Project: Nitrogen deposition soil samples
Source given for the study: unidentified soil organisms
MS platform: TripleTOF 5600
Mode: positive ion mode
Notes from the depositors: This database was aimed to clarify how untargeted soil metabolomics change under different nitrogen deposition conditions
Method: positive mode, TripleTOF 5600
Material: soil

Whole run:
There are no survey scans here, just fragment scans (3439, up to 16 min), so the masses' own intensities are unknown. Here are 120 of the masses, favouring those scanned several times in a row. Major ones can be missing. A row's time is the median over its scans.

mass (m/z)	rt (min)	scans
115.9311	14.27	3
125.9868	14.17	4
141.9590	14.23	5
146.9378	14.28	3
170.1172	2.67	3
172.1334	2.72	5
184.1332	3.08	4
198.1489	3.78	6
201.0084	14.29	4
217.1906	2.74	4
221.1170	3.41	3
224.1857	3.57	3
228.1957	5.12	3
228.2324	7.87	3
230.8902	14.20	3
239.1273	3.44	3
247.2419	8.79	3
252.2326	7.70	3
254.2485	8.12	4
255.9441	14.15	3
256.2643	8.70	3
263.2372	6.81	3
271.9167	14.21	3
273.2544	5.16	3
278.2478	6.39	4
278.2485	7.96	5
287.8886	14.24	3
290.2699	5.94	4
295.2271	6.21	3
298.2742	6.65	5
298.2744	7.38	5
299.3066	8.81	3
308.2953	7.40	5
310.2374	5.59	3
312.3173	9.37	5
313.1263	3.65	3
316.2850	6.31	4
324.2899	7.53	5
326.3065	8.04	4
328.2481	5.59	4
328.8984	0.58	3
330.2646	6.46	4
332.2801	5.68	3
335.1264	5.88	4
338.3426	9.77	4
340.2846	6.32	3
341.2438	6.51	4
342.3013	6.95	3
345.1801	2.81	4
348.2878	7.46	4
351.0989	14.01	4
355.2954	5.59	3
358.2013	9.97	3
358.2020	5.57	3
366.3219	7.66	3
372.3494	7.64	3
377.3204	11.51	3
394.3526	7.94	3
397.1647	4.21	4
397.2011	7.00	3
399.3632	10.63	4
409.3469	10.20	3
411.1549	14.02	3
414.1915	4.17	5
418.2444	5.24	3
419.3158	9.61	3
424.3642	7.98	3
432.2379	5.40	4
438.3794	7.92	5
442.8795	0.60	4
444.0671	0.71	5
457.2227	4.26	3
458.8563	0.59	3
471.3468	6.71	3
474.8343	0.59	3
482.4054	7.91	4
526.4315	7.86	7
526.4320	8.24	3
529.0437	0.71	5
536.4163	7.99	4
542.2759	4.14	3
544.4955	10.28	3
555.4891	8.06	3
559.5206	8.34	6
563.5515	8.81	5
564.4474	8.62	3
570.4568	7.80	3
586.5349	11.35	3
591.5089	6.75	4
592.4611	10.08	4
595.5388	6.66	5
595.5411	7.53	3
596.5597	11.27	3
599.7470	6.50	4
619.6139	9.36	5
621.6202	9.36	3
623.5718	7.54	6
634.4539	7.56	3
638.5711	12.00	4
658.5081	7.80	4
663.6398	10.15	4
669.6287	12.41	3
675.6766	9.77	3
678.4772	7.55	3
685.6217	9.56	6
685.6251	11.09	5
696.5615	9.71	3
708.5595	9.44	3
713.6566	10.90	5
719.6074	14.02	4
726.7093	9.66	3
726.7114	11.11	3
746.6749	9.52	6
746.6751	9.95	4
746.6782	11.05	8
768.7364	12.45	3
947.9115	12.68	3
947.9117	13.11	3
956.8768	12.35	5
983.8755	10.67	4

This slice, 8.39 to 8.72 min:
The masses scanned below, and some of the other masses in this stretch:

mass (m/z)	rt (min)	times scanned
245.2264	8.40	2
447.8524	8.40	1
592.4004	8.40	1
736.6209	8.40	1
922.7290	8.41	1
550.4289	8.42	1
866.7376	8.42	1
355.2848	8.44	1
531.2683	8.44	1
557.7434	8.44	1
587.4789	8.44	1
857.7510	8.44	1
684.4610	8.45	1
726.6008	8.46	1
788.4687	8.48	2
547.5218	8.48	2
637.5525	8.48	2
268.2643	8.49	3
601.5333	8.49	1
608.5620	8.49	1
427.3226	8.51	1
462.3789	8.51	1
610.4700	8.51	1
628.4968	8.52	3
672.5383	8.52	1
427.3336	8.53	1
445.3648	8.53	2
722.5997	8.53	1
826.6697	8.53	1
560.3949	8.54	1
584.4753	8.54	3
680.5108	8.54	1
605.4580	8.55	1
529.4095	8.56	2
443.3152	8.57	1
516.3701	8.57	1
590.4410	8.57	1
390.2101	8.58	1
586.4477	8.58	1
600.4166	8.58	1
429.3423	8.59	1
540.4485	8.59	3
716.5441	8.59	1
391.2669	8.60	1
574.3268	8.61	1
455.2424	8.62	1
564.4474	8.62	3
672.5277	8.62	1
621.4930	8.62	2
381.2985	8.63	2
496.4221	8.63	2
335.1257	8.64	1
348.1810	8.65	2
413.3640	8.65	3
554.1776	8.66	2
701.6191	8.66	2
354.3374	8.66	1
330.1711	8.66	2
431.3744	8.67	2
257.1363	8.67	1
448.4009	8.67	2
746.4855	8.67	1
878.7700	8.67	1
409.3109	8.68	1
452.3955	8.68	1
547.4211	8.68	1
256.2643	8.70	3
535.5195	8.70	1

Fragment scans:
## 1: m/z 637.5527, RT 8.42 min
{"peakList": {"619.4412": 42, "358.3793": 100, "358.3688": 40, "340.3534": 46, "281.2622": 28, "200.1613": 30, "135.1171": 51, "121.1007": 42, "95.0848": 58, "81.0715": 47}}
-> Best ion formula, uncertain: C38H73N2O5+. This scan alone may not settle the call.

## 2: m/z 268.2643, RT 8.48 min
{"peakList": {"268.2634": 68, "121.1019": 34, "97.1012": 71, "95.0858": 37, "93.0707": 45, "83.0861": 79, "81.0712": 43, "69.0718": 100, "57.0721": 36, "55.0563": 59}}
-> The ion is C17H34NO+. Estimated probability 1.00. Likely class: Fatty Acyls.
Assigned peaks:
268.2634 = precursor
121.1019 = C9H13+
97.1012 = C7H13+
95.0858 = C7H11+
93.0707 = C7H9+
83.0861 = C6H11+
81.0712 = C6H9+

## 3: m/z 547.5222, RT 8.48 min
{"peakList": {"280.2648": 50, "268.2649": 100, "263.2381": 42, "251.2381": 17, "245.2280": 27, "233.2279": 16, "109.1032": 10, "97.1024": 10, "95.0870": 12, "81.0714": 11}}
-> Low-mass fragments fit 97.1024 C7H13+, 95.0870 C7H11+, 81.0714 C6H9+. Tentative formulas, best first: C35H67N2O2+ 0.47. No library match.

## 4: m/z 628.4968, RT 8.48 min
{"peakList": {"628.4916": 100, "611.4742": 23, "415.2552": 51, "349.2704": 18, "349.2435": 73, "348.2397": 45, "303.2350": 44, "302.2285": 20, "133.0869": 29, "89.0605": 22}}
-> Mass differences fit NH3 to 611.4742. Low-mass fragments fit 89.0605 C4H9O2+. Formula: undetermined. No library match.

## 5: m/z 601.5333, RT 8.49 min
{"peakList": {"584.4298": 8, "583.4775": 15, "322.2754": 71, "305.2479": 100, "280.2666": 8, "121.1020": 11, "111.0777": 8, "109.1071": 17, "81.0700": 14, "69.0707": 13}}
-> Low-mass fragments fit 121.1020 C9H13+, 69.0707 C5H9+. Formula: undetermined. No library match.

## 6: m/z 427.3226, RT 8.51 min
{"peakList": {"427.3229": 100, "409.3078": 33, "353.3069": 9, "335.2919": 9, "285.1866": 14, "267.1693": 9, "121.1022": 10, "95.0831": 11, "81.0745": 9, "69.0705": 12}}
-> Best ion formula, uncertain: C28H43O3+. Estimated probability 0.61.
Assigned peaks:
427.3229 = precursor
409.3078 = C28H41O2+ loss of H2O
285.1866 = C19H25O2+
121.1022 = C9H13+
69.0705 = C5H9+

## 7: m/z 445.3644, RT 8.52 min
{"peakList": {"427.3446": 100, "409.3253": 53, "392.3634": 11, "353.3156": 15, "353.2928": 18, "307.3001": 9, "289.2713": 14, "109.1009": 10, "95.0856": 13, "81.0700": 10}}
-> Formula: undetermined. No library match.

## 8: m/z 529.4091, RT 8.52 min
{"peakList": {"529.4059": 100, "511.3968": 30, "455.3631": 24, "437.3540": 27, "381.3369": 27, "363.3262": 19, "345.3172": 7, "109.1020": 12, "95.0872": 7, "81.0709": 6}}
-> Ion C30H57O7+, likely [M+H]+ of C30H56O7; structure open. This scan alone may not settle the call. Estimated probability 0.73.
Assigned peaks:
529.4059 = precursor
511.3968 = C30H55O6+ loss of H2O
381.3369 = C24H45O3+
363.3262 = C24H43O2+
109.1020 = C8H13+
95.0872 = C7H11+
81.0709 = C6H9+

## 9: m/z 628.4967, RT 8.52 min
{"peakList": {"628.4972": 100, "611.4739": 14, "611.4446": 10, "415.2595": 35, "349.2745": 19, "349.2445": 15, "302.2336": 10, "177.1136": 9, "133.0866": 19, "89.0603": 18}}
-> Best ion formula, uncertain: C32H70NO10+. This scan alone may not settle the call.

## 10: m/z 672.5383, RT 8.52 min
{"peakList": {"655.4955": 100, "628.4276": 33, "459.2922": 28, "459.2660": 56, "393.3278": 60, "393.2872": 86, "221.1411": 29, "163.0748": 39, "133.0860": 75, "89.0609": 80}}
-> Best ion formula, uncertain: C38H74NO8+. This spectrum alone may not be enough to confirm it. Estimated probability 0.57.
Assigned peaks:
459.2922 = C24H43O8+
393.2872 = C20H41O7+
163.0748 = C10H11O2+

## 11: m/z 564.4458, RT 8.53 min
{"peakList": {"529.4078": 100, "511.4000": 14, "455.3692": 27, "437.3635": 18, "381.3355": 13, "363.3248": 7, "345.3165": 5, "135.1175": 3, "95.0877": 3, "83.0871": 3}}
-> Ion C30H62NO8+, likely [M+NH4]+ of C30H58O8; structure open. Estimated probability 0.99. Likely class: Glycerolipids.
Ranked candidates for C30H58O8 [M+NH4]+:
bis(2,3-dihydroxypropyl) tetracosanedioate, O=C(CCCCCCCCCCCCCCCCCCCCCCC(=O)OCC(O)CO)OCC(O)CO (49%)
O=C(CCCCCCCCCCCCCCCCCCCCCCC(=O)OC(CO)CO)OC(CO)CO (in silico) (3%)
other (48%)
Assigned peaks:
529.4078 = C30H57O7+ loss of H2O + NH3
511.4000 = C30H55O6+ loss of 2 H2O + NH3
437.3635 = C27H49O4+

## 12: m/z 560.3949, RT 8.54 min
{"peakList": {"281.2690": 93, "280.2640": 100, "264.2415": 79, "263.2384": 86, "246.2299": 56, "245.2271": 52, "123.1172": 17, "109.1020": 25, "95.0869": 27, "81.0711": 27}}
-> Best ion formula, uncertain: C33H54NO6+. Estimated probability 0.58.
Assigned peaks:
280.2640 = C18H34NO+
263.2384 = C18H31O+
245.2271 = C18H29+
123.1172 = C9H15+
109.1020 = C8H13+
95.0869 = C7H11+
81.0711 = C6H9+

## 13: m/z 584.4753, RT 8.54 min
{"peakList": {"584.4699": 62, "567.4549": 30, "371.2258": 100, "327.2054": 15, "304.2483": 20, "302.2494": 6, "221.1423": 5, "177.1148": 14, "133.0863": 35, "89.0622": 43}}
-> Ion C30H66NO9+, likely [M+NH4]+ of C30H62O9; structure open. Estimated probability 0.80.
Ranked candidates for C30H62O9 [M+NH4]+:
CCCCCCCCCCCCCCOCCOCCOCCOCCOCCOCCOCCOCCO (43%)
CCCCCCCCCCCCC(C)OCCOCCOCCOCCOCCOCCOCCOCCO (in silico) (5%)
other (52%)
Assigned peaks:
584.4699 = precursor
371.2258 = C16H35O9+
327.2054 = C14H31O8+
304.2483 = C16H34NO4+
302.2494 = C20H32NO+
133.0863 = C6H13O3+

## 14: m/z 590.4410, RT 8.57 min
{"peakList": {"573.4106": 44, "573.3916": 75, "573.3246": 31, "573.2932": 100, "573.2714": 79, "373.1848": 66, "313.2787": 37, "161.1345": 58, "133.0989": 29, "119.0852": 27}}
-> Formula: undetermined. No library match.

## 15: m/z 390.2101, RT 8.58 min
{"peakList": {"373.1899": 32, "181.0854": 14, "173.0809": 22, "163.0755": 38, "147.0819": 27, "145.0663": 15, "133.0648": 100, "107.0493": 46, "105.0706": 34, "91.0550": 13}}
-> Low-mass fragments fit 105.0706 C8H9+, 91.0550 C7H7+. Tentative formulas, best first: C18H32NO8+ 0.18. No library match.

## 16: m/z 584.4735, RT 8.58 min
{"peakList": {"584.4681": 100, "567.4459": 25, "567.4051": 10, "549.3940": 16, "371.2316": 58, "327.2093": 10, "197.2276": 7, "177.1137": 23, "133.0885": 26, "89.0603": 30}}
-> Mass differences fit NH3 to 567.4459. Low-mass fragments fit 89.0603 C4H9O2+. Formula: undetermined. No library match.

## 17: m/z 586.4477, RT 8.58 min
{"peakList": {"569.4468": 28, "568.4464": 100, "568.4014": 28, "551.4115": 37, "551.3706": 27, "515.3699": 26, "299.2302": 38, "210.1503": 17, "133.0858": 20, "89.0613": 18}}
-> Best ion formula, uncertain: C36H60NO5+.

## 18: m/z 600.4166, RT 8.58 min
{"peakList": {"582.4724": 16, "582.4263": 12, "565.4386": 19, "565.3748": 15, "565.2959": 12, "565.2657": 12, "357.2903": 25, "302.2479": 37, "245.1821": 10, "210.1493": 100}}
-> Formula: undetermined. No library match.

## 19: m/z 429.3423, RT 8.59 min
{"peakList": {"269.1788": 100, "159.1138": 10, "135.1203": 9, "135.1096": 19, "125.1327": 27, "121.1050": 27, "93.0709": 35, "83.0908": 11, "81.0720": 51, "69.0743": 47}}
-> Low-mass fragments fit 125.1327 C9H17+, 93.0709 C7H9+. Formula: undetermined. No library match.

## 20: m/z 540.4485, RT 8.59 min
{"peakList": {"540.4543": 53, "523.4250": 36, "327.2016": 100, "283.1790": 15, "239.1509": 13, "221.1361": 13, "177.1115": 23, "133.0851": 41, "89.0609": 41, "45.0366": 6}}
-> Mass differences fit NH3 to 523.4250. Low-mass fragments fit 89.0609 C4H9O2+. Formula: undetermined. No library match.

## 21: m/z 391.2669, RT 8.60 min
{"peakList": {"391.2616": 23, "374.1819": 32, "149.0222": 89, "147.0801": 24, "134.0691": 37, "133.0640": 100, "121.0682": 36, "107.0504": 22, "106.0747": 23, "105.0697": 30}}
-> Formula: undetermined. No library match.

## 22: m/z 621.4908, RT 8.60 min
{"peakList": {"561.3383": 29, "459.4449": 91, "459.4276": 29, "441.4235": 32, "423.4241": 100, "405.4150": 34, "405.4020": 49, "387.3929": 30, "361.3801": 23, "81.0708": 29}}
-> Best ion formula, uncertain: C34H69O9+. This scan alone may not settle the call.

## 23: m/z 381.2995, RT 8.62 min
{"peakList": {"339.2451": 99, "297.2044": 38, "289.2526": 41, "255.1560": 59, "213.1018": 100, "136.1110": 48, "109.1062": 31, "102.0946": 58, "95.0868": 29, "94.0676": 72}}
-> Low-mass fragments fit 95.0868 C7H11+. Formula: undetermined. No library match.

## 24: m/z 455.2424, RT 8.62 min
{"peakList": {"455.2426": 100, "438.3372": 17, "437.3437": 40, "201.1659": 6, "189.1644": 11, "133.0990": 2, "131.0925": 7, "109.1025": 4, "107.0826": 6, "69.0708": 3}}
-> The ion is C25H36NaO6+. Another ion of the same compound would help confirm this.

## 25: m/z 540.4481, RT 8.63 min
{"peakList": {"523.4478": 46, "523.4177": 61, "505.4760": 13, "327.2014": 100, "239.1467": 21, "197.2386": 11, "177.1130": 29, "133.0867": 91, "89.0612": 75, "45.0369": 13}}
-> [M+NH4]+ of C28H58O8; a weak lead is CCCCCCCCCCCCCCOCCOCCOCCOCCOCCOCCOCCO or something close to it. Estimated probability 0.57. Likely class: Organooxygen compounds.
Assigned peaks:
523.4177 = C28H59O8+ loss of NH3
327.2014 = C14H31O8+

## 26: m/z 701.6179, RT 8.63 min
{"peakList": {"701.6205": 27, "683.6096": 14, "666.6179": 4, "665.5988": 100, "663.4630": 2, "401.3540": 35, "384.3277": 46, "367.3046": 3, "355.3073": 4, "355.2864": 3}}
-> [M+H]+ of C44H80N2O4; a weak lead is CCCCCCC(O)CCCCCCCCCCC(=O)NCc1cccc(CNC(=O)CCCCCCCCCCC(O)CCCCCC)c1 or something close to it. Estimated probability 0.55. Likely class: Fatty Acyls.
Assigned peaks:
701.6205 = precursor
683.6096 = C44H79N2O3+ loss of H2O
665.5988 = C44H77N2O2+ loss of 2 H2O
401.3540 = C26H45N2O+
384.3277 = C26H42NO+

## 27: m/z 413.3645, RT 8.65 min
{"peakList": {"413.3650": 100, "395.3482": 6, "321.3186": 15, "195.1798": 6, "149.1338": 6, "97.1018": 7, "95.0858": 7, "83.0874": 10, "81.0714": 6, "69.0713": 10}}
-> The ion is C25H49O4+. Estimated probability 1.00.
Assigned peaks:
413.3650 = precursor
321.3186 = C22H41O+ loss of C3H8O3
149.1338 = C11H17+
97.1018 = C7H13+
95.0858 = C7H11+
81.0714 = C6H9+
69.0713 = C5H9+

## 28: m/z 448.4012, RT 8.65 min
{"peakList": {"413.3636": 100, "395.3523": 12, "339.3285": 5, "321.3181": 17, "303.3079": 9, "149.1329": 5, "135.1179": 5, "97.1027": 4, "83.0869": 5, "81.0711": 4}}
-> A weak lead: MG 22:0;O, C25H50O5, [M+NH4]+. Estimated probability 0.67.
Assigned peaks:
413.3636 = C25H49O4+ loss of H2O + NH3
395.3523 = C25H47O3+ loss of 2 H2O + NH3
339.3285 = C22H43O2+
321.3181 = C22H41O+
303.3079 = C22H39+
149.1329 = C11H17+
135.1179 = C10H15+
97.1027 = C7H13+
83.0869 = C6H11+
81.0711 = C6H9+

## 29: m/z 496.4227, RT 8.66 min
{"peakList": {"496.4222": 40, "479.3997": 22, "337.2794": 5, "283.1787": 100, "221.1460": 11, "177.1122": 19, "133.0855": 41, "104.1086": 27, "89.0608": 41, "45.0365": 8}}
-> The ion is C26H58NO7+. Estimated probability 0.92.
Assigned peaks:
496.4222 = precursor
479.3997 = C26H55O7+ loss of NH3

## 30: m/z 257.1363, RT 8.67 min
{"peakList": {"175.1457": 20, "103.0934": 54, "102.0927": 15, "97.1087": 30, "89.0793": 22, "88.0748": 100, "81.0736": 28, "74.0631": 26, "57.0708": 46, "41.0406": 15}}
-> The ion is C11H22NaO5+. Another ion of the same compound would help confirm this.

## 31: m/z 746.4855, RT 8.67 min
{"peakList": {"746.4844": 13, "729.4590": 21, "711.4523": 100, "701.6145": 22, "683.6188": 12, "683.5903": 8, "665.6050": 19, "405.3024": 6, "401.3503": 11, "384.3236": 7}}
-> Mass differences fit NH3 to 729.4590, H2O + NH3 to 711.4523. Tentative formulas, best first: C42H68NO10+ 0.22. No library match.

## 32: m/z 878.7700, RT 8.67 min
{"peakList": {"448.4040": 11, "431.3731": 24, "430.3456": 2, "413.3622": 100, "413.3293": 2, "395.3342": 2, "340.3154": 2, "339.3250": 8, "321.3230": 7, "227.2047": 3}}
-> Elutes with scan 28, and the two masses fit one molecule, C25H50O5, as [M+NH4]+ there and [2M+NH4]+ here. A weak lead: MG 22:0;O, C25H50O5, [2M+NH4]+. Another ion of the same compound would help confirm this. Estimated probability 0.62.
Assigned peaks:
448.4040 = C25H54NO5+
431.3731 = C25H51O5+
413.3622 = C25H49O4+
339.3250 = C22H43O2+

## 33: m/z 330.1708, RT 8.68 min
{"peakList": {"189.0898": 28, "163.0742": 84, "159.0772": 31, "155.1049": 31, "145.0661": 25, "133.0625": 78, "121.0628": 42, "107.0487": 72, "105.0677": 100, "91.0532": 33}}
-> The ion is C19H24NO4+. Estimated probability 1.00. Likely class: Benzene and substituted derivatives.
Assigned peaks:
189.0898 = C12H13O2+
163.0742 = C10H11O2+
145.0661 = C10H9O+
107.0487 = C7H7O+
91.0532 = C7H7+

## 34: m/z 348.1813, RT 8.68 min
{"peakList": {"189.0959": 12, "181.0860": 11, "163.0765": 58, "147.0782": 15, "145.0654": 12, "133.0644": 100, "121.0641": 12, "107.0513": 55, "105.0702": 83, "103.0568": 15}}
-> Ion C19H26NO5+, likely [M+NH4]+ of C19H22O5; structure open. Estimated probability 0.73.
Ranked candidates for C19H22O5 [M+NH4]+:
OCC(O)COc1ccc(Cc2ccc(OCC3CO3)cc2)cc1 (18%)
OCC(O)COc1ccccc1Cc1ccccc1OCC1CO1 (6%)
OCC(O)COc1ccccc1Cc1ccc(OCC2CO2)cc1 (5%)
other (71%)
Assigned peaks:
181.0860 = C10H13O3+
163.0765 = C10H11O2+
145.0654 = C10H9O+
133.0644 = C9H9O+
121.0641 = C8H9O+
105.0702 = C8H9+

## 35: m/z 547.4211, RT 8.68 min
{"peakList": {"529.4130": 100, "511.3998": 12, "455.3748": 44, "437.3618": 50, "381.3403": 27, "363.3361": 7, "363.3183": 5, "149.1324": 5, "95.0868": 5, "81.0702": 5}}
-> Elutes with scan 11, and the two masses fit one molecule, C30H58O8, as [M+NH4]+ there and [M+H]+ here. [M+H]+ of C30H58O8; a weak lead is bis(2,3-dihydroxypropyl) tetracosanedioate, O=C(CCCCCCCCCCCCCCCCCCCCCCC(=O)OCC(O)CO)OCC(O)CO or something close to it. Estimated probability 0.51. Likely class: Glycerolipids.
Ranked candidates for C30H58O8 [M+H]+:
bis(2,3-dihydroxypropyl) tetracosanedioate, O=C(CCCCCCCCCCCCCCCCCCCCCCC(=O)OCC(O)CO)OCC(O)CO (36%)
other (64%)
Assigned peaks:
529.4130 = C30H57O7+ loss of H2O
511.3998 = C30H55O6+ loss of 2 H2O
455.3748 = C27H51O5+ loss of C3H8O3
437.3618 = C27H49O4+
381.3403 = C24H45O3+
149.1324 = C11H17+
95.0868 = C7H11+
81.0702 = C6H9+

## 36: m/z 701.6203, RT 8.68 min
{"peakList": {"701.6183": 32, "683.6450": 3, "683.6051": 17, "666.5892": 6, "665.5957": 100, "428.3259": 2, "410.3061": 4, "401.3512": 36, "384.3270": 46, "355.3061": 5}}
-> [M+H]+ of C44H80N2O4; a weak lead is CCCCCCC(O)CCCCCCCCCCC(=O)NCc1cccc(CNC(=O)CCCCCCCCCCC(O)CCCCCC)c1 or something close to it. Estimated probability 0.55. Likely class: Fatty Acyls.
Assigned peaks:
701.6183 = precursor
683.6051 = C44H79N2O3+ loss of H2O
666.5892 = C44H76NO3+ loss of H2O + NH3
665.5957 = C44H77N2O2+ loss of 2 H2O
384.3270 = C26H42NO+

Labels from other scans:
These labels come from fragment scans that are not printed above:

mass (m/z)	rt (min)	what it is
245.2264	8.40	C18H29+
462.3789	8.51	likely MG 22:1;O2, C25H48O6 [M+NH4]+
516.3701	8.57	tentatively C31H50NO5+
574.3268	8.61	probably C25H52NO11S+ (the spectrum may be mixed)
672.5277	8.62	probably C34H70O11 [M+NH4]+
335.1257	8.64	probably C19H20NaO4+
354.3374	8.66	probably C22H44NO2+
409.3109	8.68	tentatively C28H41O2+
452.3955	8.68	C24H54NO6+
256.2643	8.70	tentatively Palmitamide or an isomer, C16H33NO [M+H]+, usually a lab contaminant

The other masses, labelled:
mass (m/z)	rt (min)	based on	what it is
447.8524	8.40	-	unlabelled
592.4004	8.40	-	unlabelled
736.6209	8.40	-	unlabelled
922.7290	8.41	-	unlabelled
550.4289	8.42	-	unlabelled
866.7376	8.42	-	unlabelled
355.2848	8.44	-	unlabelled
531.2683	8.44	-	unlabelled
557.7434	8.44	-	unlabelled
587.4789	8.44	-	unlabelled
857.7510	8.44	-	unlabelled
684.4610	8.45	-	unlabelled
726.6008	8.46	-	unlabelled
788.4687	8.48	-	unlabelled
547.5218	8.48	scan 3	unlabelled
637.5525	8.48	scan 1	tentatively C38H73N2O5+
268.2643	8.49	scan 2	C17H34NO+
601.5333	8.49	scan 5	unlabelled
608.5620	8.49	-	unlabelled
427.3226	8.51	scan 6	tentatively C28H43O3+
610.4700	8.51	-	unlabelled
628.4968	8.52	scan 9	tentatively C32H70NO10+
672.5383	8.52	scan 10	tentatively C38H74NO8+
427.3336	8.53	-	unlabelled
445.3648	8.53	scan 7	unlabelled
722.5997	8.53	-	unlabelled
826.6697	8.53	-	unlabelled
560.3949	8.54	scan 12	tentatively C33H54NO6+
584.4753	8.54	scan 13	probably C30H62O9 [M+NH4]+
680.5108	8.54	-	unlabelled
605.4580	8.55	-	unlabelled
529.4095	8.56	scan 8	probably C30H56O7 [M+H]+
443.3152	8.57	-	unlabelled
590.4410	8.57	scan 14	unlabelled
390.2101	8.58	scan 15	unlabelled
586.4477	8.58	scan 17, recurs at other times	tentatively C36H60NO5+ (perhaps background, or a peak's tail)
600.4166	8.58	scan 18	unlabelled
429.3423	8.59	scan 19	unlabelled
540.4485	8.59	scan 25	tentatively CCCCCCCCCCCCCCOCCOCCOCCOCCOCCOCCOCCO or an isomer, C28H58O8 [M+NH4]+, usually a lab contaminant
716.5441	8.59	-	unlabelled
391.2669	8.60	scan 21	unlabelled
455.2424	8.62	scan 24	probably C25H36NaO6+
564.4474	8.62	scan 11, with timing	probably [M+NH4]+ of the molecule that gives 547.4211 (tentatively bis(2,3-dihydroxypropyl) tetracosanedioate or an isomer)
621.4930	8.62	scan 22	tentatively C34H69O9+
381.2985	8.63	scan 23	unlabelled
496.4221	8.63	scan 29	C26H58NO7+
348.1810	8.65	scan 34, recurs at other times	probably C19H22O5 [M+NH4]+ (perhaps background, or a peak's tail)
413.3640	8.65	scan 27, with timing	probably [M+H-H2O]+ of the molecule that gives 448.4009 (tentatively MG 22:0;O)
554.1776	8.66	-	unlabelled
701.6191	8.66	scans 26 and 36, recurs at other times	tentatively CCCCCCC(O)CCCCCCCCCCC(=O)NCc1cccc(CNC(=O)CCCCCCCCCCC(O)CCCCCC)c1 or an isomer, C44H80N2O4 [M+H]+, usually a lab contaminant (perhaps background, or a peak's tail)
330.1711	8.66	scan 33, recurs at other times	C19H24NO4+ (perhaps background, or a peak's tail)
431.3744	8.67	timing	probably [M+H]+ of the molecule that gives 448.4009 (tentatively MG 22:0;O)
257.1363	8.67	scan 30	probably C11H22NaO5+
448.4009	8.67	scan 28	tentatively MG 22:0;O, C25H50O5 [M+NH4]+
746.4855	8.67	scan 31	unlabelled
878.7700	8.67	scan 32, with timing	probably [2M+NH4]+ of the molecule that gives 448.4009 (tentatively MG 22:0;O)
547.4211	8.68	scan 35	tentatively bis(2,3-dihydroxypropyl) tetracosanedioate or an isomer, C30H58O8 [M+H]+
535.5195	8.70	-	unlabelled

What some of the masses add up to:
- At 8.67 min, 4 masses probably come from one molecule, tentatively MG 22:0;O (C25H50O5): 448.4009 [M+NH4]+, 431.3744 [M+H]+, 413.3640 [M+H-H2O]+ and 878.7700 [2M+NH4]+.
- At 8.68 min, 2 masses probably come from one molecule, tentatively bis(2,3-dihydroxypropyl) tetracosanedioate or an isomer (C30H58O8): 547.4211 [M+H]+ and 564.4474 [M+NH4]+.